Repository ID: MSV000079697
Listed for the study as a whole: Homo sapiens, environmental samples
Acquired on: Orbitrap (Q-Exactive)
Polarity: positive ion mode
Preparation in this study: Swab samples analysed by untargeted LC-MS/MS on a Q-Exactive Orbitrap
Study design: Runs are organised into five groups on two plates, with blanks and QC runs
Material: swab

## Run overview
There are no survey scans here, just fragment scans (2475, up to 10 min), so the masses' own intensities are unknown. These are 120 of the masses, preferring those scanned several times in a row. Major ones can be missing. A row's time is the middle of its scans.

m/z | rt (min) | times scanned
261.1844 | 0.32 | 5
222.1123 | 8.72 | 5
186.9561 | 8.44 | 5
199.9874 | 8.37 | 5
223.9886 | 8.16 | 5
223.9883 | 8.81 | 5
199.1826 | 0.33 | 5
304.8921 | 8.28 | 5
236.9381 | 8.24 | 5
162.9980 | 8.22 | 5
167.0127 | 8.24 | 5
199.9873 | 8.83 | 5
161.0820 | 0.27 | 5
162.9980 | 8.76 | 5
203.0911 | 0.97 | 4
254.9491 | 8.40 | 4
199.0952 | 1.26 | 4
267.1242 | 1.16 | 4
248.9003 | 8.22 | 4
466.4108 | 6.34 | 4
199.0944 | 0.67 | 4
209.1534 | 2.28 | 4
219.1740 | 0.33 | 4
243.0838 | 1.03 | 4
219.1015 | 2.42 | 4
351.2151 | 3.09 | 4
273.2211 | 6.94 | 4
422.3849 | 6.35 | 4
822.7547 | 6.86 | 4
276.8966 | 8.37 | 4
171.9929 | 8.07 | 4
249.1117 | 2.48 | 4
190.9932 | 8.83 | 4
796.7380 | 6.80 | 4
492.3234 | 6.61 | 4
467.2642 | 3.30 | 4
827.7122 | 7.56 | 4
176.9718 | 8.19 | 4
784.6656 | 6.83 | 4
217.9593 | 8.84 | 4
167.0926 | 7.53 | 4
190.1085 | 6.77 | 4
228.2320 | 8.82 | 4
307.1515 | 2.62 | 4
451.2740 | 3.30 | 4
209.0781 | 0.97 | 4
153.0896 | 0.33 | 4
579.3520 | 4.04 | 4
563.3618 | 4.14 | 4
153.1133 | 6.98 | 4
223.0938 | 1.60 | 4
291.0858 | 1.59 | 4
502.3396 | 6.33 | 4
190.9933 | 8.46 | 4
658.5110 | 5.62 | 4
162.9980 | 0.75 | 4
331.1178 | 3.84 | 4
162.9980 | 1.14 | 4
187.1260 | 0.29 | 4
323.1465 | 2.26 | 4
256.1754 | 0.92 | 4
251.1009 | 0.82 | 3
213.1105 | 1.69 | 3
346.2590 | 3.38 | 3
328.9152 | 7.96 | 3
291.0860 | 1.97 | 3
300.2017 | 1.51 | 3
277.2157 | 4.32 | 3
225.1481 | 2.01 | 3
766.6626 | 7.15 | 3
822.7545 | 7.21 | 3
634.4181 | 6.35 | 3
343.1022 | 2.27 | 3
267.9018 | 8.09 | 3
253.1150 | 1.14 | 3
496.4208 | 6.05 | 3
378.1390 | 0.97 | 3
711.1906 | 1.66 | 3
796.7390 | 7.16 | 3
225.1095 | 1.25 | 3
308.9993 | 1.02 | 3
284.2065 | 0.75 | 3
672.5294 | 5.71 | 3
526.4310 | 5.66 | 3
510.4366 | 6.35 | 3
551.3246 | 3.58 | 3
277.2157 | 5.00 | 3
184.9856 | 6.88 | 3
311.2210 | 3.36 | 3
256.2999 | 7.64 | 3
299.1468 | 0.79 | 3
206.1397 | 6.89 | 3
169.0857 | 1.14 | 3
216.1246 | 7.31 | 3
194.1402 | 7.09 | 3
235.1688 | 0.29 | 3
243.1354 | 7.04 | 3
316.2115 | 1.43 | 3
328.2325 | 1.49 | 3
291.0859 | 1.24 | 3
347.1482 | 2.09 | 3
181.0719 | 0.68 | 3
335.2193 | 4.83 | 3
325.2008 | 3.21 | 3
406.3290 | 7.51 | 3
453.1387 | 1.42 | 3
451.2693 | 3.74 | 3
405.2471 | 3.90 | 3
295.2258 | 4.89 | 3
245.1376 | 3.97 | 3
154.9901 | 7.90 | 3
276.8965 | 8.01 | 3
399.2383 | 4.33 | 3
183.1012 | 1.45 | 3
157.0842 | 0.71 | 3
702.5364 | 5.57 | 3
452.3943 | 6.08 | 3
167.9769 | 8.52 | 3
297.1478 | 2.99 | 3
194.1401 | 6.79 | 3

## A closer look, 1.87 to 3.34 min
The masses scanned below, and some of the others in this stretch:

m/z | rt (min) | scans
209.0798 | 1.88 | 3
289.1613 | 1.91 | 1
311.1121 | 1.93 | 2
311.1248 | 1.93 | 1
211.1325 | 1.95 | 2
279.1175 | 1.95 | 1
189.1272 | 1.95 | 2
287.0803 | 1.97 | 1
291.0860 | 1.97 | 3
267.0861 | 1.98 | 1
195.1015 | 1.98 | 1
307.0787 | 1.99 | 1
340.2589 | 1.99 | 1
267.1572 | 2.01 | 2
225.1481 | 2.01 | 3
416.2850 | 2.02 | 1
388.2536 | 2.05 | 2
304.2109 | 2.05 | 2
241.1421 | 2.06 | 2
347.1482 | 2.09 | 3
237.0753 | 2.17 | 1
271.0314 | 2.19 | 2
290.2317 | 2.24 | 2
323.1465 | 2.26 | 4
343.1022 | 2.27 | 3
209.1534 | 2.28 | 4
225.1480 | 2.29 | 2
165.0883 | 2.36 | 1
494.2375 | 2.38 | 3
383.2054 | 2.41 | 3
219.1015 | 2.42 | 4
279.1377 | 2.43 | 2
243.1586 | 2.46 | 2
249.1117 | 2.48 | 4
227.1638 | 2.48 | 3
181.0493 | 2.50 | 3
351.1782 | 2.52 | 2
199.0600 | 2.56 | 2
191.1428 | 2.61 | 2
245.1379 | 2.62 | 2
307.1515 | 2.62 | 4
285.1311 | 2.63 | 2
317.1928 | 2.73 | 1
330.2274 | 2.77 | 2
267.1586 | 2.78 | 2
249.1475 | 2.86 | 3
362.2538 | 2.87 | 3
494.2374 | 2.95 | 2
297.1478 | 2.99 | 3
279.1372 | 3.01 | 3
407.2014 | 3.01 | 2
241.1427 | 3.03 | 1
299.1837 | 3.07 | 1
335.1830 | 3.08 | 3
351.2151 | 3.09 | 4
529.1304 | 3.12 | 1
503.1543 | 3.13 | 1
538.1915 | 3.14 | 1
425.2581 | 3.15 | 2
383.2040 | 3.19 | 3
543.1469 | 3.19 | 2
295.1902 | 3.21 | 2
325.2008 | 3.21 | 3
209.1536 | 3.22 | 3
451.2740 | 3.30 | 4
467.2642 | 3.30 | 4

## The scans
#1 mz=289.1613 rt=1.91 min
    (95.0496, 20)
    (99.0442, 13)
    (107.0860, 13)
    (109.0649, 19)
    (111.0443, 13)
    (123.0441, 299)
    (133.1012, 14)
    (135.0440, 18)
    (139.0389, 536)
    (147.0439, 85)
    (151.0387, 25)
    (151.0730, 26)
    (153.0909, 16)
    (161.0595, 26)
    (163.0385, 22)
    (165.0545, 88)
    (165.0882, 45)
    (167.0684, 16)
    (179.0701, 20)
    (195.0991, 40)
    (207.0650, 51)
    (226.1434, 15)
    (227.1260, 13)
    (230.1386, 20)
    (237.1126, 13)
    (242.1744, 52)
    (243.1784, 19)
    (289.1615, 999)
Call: Best ion formula, uncertain: C12H26NaO6+. Another ion of the same compound would help confirm this.

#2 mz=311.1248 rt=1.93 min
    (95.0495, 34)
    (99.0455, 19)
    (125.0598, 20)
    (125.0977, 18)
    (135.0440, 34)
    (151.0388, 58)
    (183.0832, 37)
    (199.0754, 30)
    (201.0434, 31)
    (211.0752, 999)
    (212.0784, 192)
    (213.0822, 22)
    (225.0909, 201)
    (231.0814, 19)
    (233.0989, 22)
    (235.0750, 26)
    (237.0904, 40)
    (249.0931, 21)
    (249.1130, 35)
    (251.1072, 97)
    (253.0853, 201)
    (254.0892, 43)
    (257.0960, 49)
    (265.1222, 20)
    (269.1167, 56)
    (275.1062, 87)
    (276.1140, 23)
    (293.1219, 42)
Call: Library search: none. Tentative formulas, best first: C17H20NaO4+ 0.09.

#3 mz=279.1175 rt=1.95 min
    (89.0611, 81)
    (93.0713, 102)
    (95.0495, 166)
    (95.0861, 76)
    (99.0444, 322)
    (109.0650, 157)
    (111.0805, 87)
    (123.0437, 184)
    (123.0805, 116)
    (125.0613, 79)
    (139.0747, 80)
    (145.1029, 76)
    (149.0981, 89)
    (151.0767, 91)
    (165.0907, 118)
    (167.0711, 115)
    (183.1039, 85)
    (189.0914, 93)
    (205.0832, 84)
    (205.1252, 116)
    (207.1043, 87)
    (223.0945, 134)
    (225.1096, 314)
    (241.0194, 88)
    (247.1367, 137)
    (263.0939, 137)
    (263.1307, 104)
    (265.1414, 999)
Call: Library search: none. No confident formula. Low-mass fragments fit 111.0805 C7H11O+, 109.0650 C7H9O+, 99.0444 C5H7O2+, 95.0861 C7H11+, 95.0495 C6H7O+.

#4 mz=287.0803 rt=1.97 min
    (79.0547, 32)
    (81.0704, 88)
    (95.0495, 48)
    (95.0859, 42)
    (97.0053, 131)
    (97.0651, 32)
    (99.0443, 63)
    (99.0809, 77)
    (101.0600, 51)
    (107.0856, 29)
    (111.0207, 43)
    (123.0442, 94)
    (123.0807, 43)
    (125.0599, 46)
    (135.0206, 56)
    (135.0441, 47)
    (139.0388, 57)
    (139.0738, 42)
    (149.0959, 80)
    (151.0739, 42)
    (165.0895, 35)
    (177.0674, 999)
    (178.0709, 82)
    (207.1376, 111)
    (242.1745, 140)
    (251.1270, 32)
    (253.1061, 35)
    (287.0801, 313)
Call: Ion C9H21O6P2+, likely [M+H]+ of C9H20O6P2; structure open. Confidence 0.75.
Ranked candidates for C9H20O6P2 [M+H]+:
- CCC1(COP(C)(=O)OC)COP(C)(=O)OC1 0.38
- CCC1(COP(C)(=O)CO)COP(C)(=O)OC1 0.13
- COP1(=O)OC(C)(P(=O)(OC)OC)CC1(C)C 0.10
- other 0.39
Annotated peaks:
- m/z 81.0704 C6H9+
- m/z 95.0495 C6H7O+
- m/z 95.0859 C7H11+
- m/z 97.0053 CH6O3P+
- m/z 99.0443 C5H7O2+
- m/z 99.0809 C6H11O+
- m/z 101.0600 C5H9O2+
- m/z 111.0207 C2H8O3P+
- m/z 123.0442 C7H7O2+
- m/z 125.0599 C7H9O2+
- m/z 135.0206 C4H8O3P+
- m/z 135.0441 C8H7O2+
- m/z 139.0388 C7H7O3+
- m/z 177.0674 C7H14O3P+
- m/z 287.0801 C9H21O6P2+ precursor

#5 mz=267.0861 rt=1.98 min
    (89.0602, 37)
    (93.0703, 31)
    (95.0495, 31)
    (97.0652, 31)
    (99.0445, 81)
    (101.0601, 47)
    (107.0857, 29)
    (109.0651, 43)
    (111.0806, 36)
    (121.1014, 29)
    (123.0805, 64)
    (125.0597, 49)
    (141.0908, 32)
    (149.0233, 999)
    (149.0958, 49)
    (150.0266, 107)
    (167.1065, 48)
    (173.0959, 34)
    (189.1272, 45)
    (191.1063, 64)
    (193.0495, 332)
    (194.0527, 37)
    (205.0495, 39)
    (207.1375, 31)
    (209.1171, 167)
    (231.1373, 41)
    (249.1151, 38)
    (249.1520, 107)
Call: Ion C13H15O6+, likely [M+H]+ of C13H14O6; structure open. Confidence 0.80.
Ranked candidates for C13H14O6 [M+H]+:
- O=C(OCCO)c1ccccc1C(=O)OCC1CO1 0.35
- other 0.65
Annotated peaks:
- m/z 99.0445 C5H7O2+
- m/z 101.0601 C5H9O2+
- m/z 109.0651 C7H9O+
- m/z 125.0597 C7H9O2+
- m/z 149.0233 C8H5O3+
- m/z 149.0958 C10H13O+
- m/z 167.1065 C10H15O2+ (C3O4 lost)
- m/z 193.0495 C10H9O4+ (C3H6O2 lost)

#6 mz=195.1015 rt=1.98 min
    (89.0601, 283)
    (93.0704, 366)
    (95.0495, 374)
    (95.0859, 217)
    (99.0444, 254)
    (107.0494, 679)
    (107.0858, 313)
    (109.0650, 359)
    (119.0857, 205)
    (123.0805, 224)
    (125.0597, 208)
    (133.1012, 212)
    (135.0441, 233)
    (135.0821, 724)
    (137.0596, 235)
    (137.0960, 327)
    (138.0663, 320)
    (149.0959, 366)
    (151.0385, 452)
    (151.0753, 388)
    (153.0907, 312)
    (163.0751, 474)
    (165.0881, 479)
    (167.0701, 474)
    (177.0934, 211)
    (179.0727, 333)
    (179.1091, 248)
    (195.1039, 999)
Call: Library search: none. No confident formula. Losses from the precursor: C2H4 to 167.0701, CH4O to 163.0751, C2H2O to 153.0907, CH2O2 to 149.0959. Low-mass fragments fit 138.0663 C6H8N3O+, 133.1012 C10H13+, 125.0597 C7H9O2+, 119.0857 C9H11+, 109.0650 C7H9O+, 107.0858 C8H11+, 107.0494 C7H7O+, 99.0444 C5H7O2+, 95.0859 C7H11+, 95.0495 C6H7O+, 93.0704 C7H9+, 89.0601 C4H9O2+.

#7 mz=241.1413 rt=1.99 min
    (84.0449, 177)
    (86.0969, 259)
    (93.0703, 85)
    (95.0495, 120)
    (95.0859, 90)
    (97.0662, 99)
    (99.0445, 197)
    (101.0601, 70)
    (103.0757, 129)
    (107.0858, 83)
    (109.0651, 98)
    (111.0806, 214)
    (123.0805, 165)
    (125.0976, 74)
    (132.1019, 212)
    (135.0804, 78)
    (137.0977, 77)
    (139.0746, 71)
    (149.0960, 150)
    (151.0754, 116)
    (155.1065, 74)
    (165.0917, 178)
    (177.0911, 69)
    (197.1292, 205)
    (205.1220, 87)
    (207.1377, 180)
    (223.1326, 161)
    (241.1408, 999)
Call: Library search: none. No confident formula. Low-mass fragments fit 165.0917 C10H13O2+, 132.1019 C6H14NO2+, 103.0757 C5H11O2+, 101.0601 C5H9O2+, 86.0969 C5H12N+.

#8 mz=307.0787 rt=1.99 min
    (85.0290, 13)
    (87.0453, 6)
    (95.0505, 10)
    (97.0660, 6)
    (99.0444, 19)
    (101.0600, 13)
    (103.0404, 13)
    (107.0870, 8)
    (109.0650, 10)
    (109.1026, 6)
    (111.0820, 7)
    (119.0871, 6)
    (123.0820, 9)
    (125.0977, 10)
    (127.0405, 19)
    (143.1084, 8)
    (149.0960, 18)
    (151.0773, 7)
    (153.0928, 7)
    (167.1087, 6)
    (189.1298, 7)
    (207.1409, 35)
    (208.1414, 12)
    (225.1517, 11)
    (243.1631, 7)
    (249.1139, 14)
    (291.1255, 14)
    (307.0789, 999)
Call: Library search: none. No confident formula. Low-mass fragments fit 109.0650 C7H9O+, 101.0600 C5H9O2+, 99.0444 C5H7O2+, 85.0290 C4H5O2+.

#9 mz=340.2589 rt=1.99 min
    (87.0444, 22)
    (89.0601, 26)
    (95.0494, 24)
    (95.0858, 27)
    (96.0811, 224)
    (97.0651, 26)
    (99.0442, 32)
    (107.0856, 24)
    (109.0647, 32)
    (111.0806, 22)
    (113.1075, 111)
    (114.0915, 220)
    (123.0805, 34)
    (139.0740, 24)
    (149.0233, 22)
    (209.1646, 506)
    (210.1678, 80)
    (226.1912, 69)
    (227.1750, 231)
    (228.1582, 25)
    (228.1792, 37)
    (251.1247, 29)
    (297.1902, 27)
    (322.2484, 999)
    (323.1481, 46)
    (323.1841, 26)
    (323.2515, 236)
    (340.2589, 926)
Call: Likely O=C1CCCCCNC(=O)CCCCCNC(=O)CCCCCN1 (C18H33N3O3, [M+H]+). Confidence 0.73.
Ranked candidates for C18H33N3O3 [M+H]+:
- O=C1CCCCCNC(=O)CCCCCNC(=O)CCCCCN1 0.73
- other 0.27
Annotated peaks:
- m/z 96.0811 C6H10N+
- m/z 113.1075 C6H13N2+
- m/z 114.0915 C6H12NO+
- m/z 209.1646 C12H21N2O+
- m/z 226.1912 C12H24N3O+
- m/z 227.1750 C12H23N2O2+
- m/z 322.2484 C18H32N3O2+ (H2O lost)
- m/z 340.2589 C18H34N3O3+ precursor

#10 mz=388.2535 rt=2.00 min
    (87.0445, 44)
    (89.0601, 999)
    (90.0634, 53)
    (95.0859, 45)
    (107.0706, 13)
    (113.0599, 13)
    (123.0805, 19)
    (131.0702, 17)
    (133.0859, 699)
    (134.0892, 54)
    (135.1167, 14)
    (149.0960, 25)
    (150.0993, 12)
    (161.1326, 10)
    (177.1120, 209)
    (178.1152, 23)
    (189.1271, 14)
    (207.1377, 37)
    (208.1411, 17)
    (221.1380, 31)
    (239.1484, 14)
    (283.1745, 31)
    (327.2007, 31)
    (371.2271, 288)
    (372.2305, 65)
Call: Likely Octaethylene glycol, OCCOCCOCCOCCOCCOCCOCCOCCO (C16H34O9, [M+NH4]+). Confidence 0.90. Likely class: Organooxygen compounds.
Ranked candidates for C16H34O9 [M+NH4]+:
- Octaethylene glycol, OCCOCCOCCOCCOCCOCCOCCOCCO 0.90
- other 0.10
Annotated peaks:
- m/z 87.0445 C4H7O2+
- m/z 89.0601 C4H9O2+ from *CCOCCO
- m/z 95.0859 C7H11+
- m/z 133.0859 C6H13O3+ from *CCOCCOCCO
- m/z 177.1120 C8H17O4+ from *CCOCCOCCOCCO
- m/z 371.2271 C16H35O9+ (NH3 lost)

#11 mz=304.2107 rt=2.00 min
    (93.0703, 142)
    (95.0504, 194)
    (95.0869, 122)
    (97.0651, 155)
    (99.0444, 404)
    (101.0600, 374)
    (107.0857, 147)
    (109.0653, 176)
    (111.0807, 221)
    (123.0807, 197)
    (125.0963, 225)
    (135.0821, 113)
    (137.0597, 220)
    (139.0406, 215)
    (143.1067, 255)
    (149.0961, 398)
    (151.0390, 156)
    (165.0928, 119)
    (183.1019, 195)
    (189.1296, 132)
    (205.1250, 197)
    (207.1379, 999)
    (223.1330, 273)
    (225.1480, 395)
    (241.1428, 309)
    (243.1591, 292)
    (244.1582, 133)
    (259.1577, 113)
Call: Ion C15H30NO5+, likely [M+NH4]+ of C15H26O5; structure open. This scan alone may not settle the call. Confidence 0.75.
Annotated peaks:
- m/z 93.0703 C7H9+
- m/z 97.0651 C6H9O+
- m/z 99.0444 C5H7O2+
- m/z 101.0600 C5H9O2+
- m/z 107.0857 C8H11+
- m/z 109.0653 C7H9O+
- m/z 111.0807 C7H11O+
- m/z 137.0597 C8H9O2+
- m/z 143.1067 C8H15O2+
- m/z 149.0961 C10H13O+
- m/z 151.0390 C8H7O3+
- m/z 207.1379 C13H19O2+
- m/z 223.1330 C13H19O3+
- m/z 225.1480 C13H21O3+
- m/z 241.1428 C13H21O4+
- m/z 243.1591 C13H23O4+ (C2H7NO lost)

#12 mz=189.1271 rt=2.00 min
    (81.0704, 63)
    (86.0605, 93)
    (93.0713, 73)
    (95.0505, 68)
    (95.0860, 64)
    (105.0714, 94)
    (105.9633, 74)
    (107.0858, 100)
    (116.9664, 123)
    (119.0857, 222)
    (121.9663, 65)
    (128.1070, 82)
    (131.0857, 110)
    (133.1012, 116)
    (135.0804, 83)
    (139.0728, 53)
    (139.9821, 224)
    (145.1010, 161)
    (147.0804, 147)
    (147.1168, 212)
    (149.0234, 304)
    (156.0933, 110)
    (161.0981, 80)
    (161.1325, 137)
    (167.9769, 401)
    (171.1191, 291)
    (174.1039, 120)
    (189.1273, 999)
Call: Composition C13H17O+; not identified further.

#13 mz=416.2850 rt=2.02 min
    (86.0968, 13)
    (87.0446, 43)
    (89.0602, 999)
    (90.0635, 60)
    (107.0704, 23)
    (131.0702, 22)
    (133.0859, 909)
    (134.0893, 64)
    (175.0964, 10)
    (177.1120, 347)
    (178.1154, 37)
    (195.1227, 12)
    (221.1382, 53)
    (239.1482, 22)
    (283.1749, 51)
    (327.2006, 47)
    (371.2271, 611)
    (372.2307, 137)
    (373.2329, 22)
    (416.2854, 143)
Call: Ion C18H42NO9+, likely [M+NH4]+ of C18H38O9; structure open. Confidence 0.84. Likely class: Organooxygen compounds.
Ranked candidates for C18H38O9 [M+NH4]+:
- 3,6,9,12,15,18,21,24-octaoxahexacosan-1-ol, CCOCCOCCOCCOCCOCCOCCOCCOCCO 0.41
- other 0.59
Annotated peaks:
- m/z 87.0446 C4H7O2+
- m/z 89.0602 C4H9O2+
- m/z 133.0859 C6H13O3+
- m/z 177.1120 C8H17O4+
- m/z 221.1382 C10H21O5+
- m/z 283.1749 C12H27O7+
- m/z 327.2006 C14H31O8+ (C4H11NO lost)
- m/z 371.2271 C16H35O9+ (C2H7N lost)
- m/z 416.2854 C18H42NO9+ precursor

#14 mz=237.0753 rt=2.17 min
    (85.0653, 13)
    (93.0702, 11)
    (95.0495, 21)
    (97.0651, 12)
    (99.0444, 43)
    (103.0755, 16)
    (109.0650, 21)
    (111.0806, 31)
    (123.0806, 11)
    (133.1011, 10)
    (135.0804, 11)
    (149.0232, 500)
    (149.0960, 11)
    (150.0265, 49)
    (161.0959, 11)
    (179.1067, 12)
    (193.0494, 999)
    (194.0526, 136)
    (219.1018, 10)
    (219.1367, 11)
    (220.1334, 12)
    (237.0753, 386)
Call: Ion C12H13O5+, likely [M+H]+ of C12H12O5; structure open. Confidence 0.86.
Ranked candidates:
- O=C1OCCOCCOC(=O)c2cccc1c2 as [M+H]+ 0.13
- O=C1OCCOCCOC(=O)c2ccc1cc2 as [M+H]+ 0.12
- O=C1OCCOCCOC(=O)c2ccccc21 as [M+H]+ 0.08
- Bis(2-Hydroxyethyl) terephthalate, O=C(OCCO)c1ccc(C(=O)OCCO)cc1 as [M+H-H2O]+ 0.06
- other 0.61
Annotated peaks:
- m/z 99.0444 C5H7O2+
- m/z 149.0232 C8H5O3+ (C4H8O2 lost)
- m/z 193.0494 C10H9O4+ (C2H4O lost)
- m/z 237.0753 C12H13O5+ precursor

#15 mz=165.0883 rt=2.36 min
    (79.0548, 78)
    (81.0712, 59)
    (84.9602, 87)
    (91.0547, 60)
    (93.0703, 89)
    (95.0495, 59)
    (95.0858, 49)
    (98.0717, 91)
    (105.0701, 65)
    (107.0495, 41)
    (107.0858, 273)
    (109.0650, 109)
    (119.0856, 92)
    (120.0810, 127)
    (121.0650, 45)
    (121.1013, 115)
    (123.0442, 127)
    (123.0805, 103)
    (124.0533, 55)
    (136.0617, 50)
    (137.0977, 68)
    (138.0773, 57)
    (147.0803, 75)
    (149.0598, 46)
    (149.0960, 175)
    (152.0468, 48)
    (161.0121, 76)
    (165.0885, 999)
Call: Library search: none. No confident formula. Losses from the precursor: HCN to 138.0773. Low-mass fragments fit 121.0650 C8H9O+, 120.0810 C8H10N+, 109.0650 C7H9O+, 107.0495 C7H7O+, 95.0858 C7H11+, 95.0495 C6H7O+, 93.0703 C7H9+, 91.0547 C7H7+.

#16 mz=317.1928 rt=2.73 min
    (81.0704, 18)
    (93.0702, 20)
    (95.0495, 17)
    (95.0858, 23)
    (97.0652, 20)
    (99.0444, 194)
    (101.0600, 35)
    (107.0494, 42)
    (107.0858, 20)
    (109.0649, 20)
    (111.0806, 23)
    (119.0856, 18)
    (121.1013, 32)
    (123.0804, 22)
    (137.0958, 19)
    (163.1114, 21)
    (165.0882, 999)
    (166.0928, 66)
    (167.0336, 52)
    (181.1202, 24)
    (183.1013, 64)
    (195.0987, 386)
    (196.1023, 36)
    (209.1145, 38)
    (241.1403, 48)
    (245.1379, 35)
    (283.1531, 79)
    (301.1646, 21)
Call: Best ion formula, uncertain: C12H25N6O4+. Confidence 0.59.
Annotated peaks:
- m/z 99.0444 C5H7O2+
- m/z 107.0494 C7H7O+
- m/z 165.0882 C6H9N6+
- m/z 167.0336 C8H7O4+
- m/z 241.1403 C9H17N6O2+ (C3H8O2 lost)

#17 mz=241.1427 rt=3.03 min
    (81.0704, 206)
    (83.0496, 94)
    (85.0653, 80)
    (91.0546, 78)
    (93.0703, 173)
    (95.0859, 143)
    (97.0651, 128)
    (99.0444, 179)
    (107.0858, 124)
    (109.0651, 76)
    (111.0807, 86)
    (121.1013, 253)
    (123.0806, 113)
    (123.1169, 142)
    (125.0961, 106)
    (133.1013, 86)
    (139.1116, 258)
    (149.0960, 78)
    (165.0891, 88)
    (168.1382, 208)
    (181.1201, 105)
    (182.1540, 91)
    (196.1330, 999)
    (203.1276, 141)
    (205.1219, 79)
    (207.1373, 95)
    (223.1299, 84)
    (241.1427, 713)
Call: Best ion formula, uncertain: C13H21O4+. Confidence 0.87.
Ranked candidates for C13H20O4 [M+H]+:
- bis(prop-2-enyl) heptanedioate, C=CCOC(=O)CCCCCC(=O)OCC=C 0.04
- C#CCOC(=O)CCCCCCCCC(=O)O (in silico) 0.03
- 9-acetyloxynona-2,7-dienyl acetate, CC(=O)OCC=CCCCC=CCOC(C)=O 0.03
- other 0.90
Annotated peaks:
- m/z 81.0704 C6H9+
- m/z 83.0496 C5H7O+
- m/z 85.0653 C5H9O+
- m/z 91.0546 C7H7+
- m/z 93.0703 C7H9+
- m/z 95.0859 C7H11+
- m/z 97.0651 C6H9O+
- m/z 99.0444 C5H7O2+
- m/z 107.0858 C8H11+
- m/z 109.0651 C7H9O+
- m/z 111.0807 C7H11O+
- m/z 121.1013 C9H13+
- m/z 123.1169 C9H15+
- m/z 133.1013 C10H13+
- m/z 139.1116 C9H15O+
- m/z 149.0960 C10H13O+ (C3H8O3 lost)
- m/z 203.1276 C10H19O4+ (C3H2 lost)
- m/z 205.1219 C13H17O2+ (2 H2O lost)
- m/z 241.1427 C13H21O4+ precursor

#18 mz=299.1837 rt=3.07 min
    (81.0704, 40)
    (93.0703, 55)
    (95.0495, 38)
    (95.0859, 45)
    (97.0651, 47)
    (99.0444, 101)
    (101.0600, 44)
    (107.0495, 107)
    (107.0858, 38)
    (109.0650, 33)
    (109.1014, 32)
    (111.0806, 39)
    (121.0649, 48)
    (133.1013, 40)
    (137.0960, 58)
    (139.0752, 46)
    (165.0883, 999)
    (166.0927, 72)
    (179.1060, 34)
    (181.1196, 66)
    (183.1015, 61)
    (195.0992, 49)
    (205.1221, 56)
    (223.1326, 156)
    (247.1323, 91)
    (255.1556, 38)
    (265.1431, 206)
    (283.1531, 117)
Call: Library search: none. No confident formula. Low-mass fragments fit 107.0495 C7H7O+, 99.0444 C5H7O2+, 93.0703 C7H9+.

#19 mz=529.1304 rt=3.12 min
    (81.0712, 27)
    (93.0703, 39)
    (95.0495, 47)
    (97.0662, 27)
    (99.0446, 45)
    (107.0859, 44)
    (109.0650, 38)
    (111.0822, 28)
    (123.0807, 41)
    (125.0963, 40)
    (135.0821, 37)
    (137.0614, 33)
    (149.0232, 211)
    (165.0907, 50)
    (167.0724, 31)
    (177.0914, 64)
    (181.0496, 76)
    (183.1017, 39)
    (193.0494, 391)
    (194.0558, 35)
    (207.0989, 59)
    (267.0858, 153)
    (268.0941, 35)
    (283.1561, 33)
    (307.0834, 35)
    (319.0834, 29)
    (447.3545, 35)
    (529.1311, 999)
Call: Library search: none. No confident formula. Low-mass fragments fit 109.0650 C7H9O+, 107.0859 C8H11+, 99.0446 C5H7O2+, 95.0495 C6H7O+, 93.0703 C7H9+.

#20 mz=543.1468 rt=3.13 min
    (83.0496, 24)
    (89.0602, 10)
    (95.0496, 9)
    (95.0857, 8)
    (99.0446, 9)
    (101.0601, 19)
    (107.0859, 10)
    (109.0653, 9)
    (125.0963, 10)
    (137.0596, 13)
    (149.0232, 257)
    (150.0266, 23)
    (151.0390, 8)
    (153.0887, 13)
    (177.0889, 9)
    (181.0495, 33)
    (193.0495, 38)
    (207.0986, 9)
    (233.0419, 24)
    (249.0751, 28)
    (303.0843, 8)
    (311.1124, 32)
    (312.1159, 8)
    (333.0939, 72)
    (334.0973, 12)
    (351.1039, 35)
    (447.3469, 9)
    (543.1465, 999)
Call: Ion C25H28NaO12+, likely [M+Na]+ of C25H28O12; structure open. Confidence 0.77.
Annotated peaks:
- m/z 83.0496 C5H7O+
- m/z 101.0601 C5H9O2+
- m/z 137.0596 C8H9O2+
- m/z 149.0232 C8H5O3+
- m/z 153.0887 C7H14NaO2+
- m/z 181.0495 C9H9O4+
- m/z 193.0495 C10H9O4+
- m/z 233.0419 C10H10NaO5+
- m/z 249.0751 C13H13O5+
- m/z 311.1124 C15H19O7+
- m/z 333.0939 C15H18NaO7+
- m/z 351.1039 C15H20NaO8+
- m/z 543.1465 C25H28NaO12+ precursor

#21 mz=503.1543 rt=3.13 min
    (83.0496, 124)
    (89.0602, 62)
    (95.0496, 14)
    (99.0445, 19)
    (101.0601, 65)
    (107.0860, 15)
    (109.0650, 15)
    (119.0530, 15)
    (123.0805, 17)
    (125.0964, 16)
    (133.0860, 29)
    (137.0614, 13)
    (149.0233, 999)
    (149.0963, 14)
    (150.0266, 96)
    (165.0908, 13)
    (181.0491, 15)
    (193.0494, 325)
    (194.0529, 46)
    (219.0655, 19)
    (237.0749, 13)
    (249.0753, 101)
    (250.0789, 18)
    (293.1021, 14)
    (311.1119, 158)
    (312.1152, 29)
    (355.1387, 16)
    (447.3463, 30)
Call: Appears at about the same time as scan 20, and the two masses fit one molecule, C25H28O12, as [M+Na]+ there and [M+H-H2O]+ here. So this ion is probably C25H27O11+.
Annotated peaks:
- m/z 83.0496 C5H7O+
- m/z 89.0602 C4H9O2+
- m/z 101.0601 C5H9O2+
- m/z 149.0233 C8H5O3+
- m/z 193.0494 C10H9O4+
- m/z 249.0753 C13H13O5+
- m/z 311.1119 C15H19O7+

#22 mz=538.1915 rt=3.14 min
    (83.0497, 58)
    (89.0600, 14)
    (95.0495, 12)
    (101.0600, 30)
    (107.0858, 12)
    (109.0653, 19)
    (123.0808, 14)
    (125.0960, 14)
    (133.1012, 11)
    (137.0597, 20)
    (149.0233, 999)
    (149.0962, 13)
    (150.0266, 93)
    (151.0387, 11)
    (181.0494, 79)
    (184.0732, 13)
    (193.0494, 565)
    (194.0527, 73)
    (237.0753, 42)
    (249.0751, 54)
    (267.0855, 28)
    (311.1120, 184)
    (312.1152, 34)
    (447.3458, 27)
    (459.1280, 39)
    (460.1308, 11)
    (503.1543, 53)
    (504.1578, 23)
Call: Comes out with scan 20, and the two masses fit one molecule, C25H28O12, as [M+Na]+ there and [M+NH4]+ here. The ion is then C25H32NO12+.
Annotated peaks:
- m/z 83.0497 C5H7O+
- m/z 149.0233 C8H5O3+
- m/z 181.0494 C9H9O4+
- m/z 193.0494 C10H9O4+
- m/z 237.0753 C12H13O5+
- m/z 249.0751 C13H13O5+
- m/z 311.1120 C15H19O7+
- m/z 503.1543 C25H27O11+ (H2O + NH3 lost)

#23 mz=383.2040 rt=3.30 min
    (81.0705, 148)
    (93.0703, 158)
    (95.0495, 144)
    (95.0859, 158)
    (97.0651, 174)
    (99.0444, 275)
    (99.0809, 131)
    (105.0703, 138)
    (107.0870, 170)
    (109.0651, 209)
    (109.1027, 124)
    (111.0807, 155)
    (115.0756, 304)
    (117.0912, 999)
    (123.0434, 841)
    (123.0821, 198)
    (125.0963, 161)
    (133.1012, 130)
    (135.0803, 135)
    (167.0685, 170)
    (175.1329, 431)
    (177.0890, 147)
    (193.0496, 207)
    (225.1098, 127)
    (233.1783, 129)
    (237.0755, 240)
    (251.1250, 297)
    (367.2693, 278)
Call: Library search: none. Tentative formulas, best first: C18H32NaO7+ 0.13. Low-mass fragments fit 133.1012 C10H13+, 117.0912 C6H13O2+, 115.0756 C6H11O2+, 111.0807 C7H11O+, 109.0651 C7H9O+, 105.0703 C8H9+, 99.0809 C6H11O+, 99.0444 C5H7O2+, 97.0651 C6H9O+, 95.0859 C7H11+, 95.0495 C6H7O+, 93.0703 C7H9+, 81.0705 C6H9+.

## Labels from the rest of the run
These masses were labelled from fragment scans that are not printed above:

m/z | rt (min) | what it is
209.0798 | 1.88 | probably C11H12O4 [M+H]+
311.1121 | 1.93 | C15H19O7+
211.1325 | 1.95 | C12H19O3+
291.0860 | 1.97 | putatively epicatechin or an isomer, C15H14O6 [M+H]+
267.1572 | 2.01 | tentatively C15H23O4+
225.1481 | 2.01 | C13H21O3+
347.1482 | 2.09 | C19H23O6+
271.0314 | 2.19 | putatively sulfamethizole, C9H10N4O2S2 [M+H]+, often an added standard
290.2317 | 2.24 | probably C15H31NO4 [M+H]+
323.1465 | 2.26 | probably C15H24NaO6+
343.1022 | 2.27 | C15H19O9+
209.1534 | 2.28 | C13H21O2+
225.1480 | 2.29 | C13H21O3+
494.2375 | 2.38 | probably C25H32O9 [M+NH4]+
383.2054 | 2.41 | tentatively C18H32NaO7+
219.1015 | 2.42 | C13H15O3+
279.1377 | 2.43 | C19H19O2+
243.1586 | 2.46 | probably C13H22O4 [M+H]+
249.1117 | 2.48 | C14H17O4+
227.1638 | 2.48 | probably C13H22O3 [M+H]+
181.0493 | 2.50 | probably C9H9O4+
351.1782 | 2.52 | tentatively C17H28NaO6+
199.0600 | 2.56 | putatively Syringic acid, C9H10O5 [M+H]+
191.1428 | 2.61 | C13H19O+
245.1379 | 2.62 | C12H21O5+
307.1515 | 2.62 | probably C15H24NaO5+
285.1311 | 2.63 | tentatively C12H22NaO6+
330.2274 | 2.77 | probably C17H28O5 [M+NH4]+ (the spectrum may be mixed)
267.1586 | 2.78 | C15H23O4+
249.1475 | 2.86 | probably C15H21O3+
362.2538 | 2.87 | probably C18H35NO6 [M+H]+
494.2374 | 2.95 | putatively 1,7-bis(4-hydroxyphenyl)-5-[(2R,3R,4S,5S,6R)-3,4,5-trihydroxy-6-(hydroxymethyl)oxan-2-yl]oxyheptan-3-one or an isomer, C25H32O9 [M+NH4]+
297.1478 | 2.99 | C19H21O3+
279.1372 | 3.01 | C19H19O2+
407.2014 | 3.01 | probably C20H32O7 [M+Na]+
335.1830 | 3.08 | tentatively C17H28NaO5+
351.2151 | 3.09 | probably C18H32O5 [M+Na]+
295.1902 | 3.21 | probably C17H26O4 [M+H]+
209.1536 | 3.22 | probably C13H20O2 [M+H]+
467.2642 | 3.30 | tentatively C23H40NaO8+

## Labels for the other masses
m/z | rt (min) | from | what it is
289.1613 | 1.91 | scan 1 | tentatively C12H26NaO6+
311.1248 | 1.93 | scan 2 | no label
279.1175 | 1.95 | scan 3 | no label
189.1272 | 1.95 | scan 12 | probably C13H17O+
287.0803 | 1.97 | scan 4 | probably C9H20O6P2 [M+H]+
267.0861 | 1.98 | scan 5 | probably C13H14O6 [M+H]+
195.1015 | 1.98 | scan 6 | no label
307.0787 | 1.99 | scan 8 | no label
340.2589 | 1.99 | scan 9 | likely O=C1CCCCCNC(=O)CCCCCNC(=O)CCCCCN1, C18H33N3O3 [M+H]+, usually a lab contaminant
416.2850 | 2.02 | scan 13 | probably C18H38O9 [M+NH4]+
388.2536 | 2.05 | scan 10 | likely Octaethylene glycol, C16H34O9 [M+NH4]+, usually a lab contaminant
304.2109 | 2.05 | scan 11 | probably C15H26O5 [M+NH4]+
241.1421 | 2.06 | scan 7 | no label
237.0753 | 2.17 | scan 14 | probably C12H12O5 [M+H]+
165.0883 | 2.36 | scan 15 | no label
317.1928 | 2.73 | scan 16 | tentatively C12H25N6O4+
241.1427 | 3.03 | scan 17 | tentatively C13H21O4+
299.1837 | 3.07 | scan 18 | no label
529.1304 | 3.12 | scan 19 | no label
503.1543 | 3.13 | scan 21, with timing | probably [M+H-H2O]+ of the molecule that gives 543.1469 (C25H28O12)
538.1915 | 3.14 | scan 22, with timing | probably [M+NH4]+ of the molecule that gives 543.1469 (C25H28O12)
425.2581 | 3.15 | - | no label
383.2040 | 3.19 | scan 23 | no label
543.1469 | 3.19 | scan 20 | probably C25H28O12 [M+Na]+
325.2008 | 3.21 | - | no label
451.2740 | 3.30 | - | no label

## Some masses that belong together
- At 3.19 min, 3 masses probably come from one molecule, C25H28O12: 543.1469 [M+Na]+, 538.1915 [M+NH4]+ and 503.1543 [M+H-H2O]+.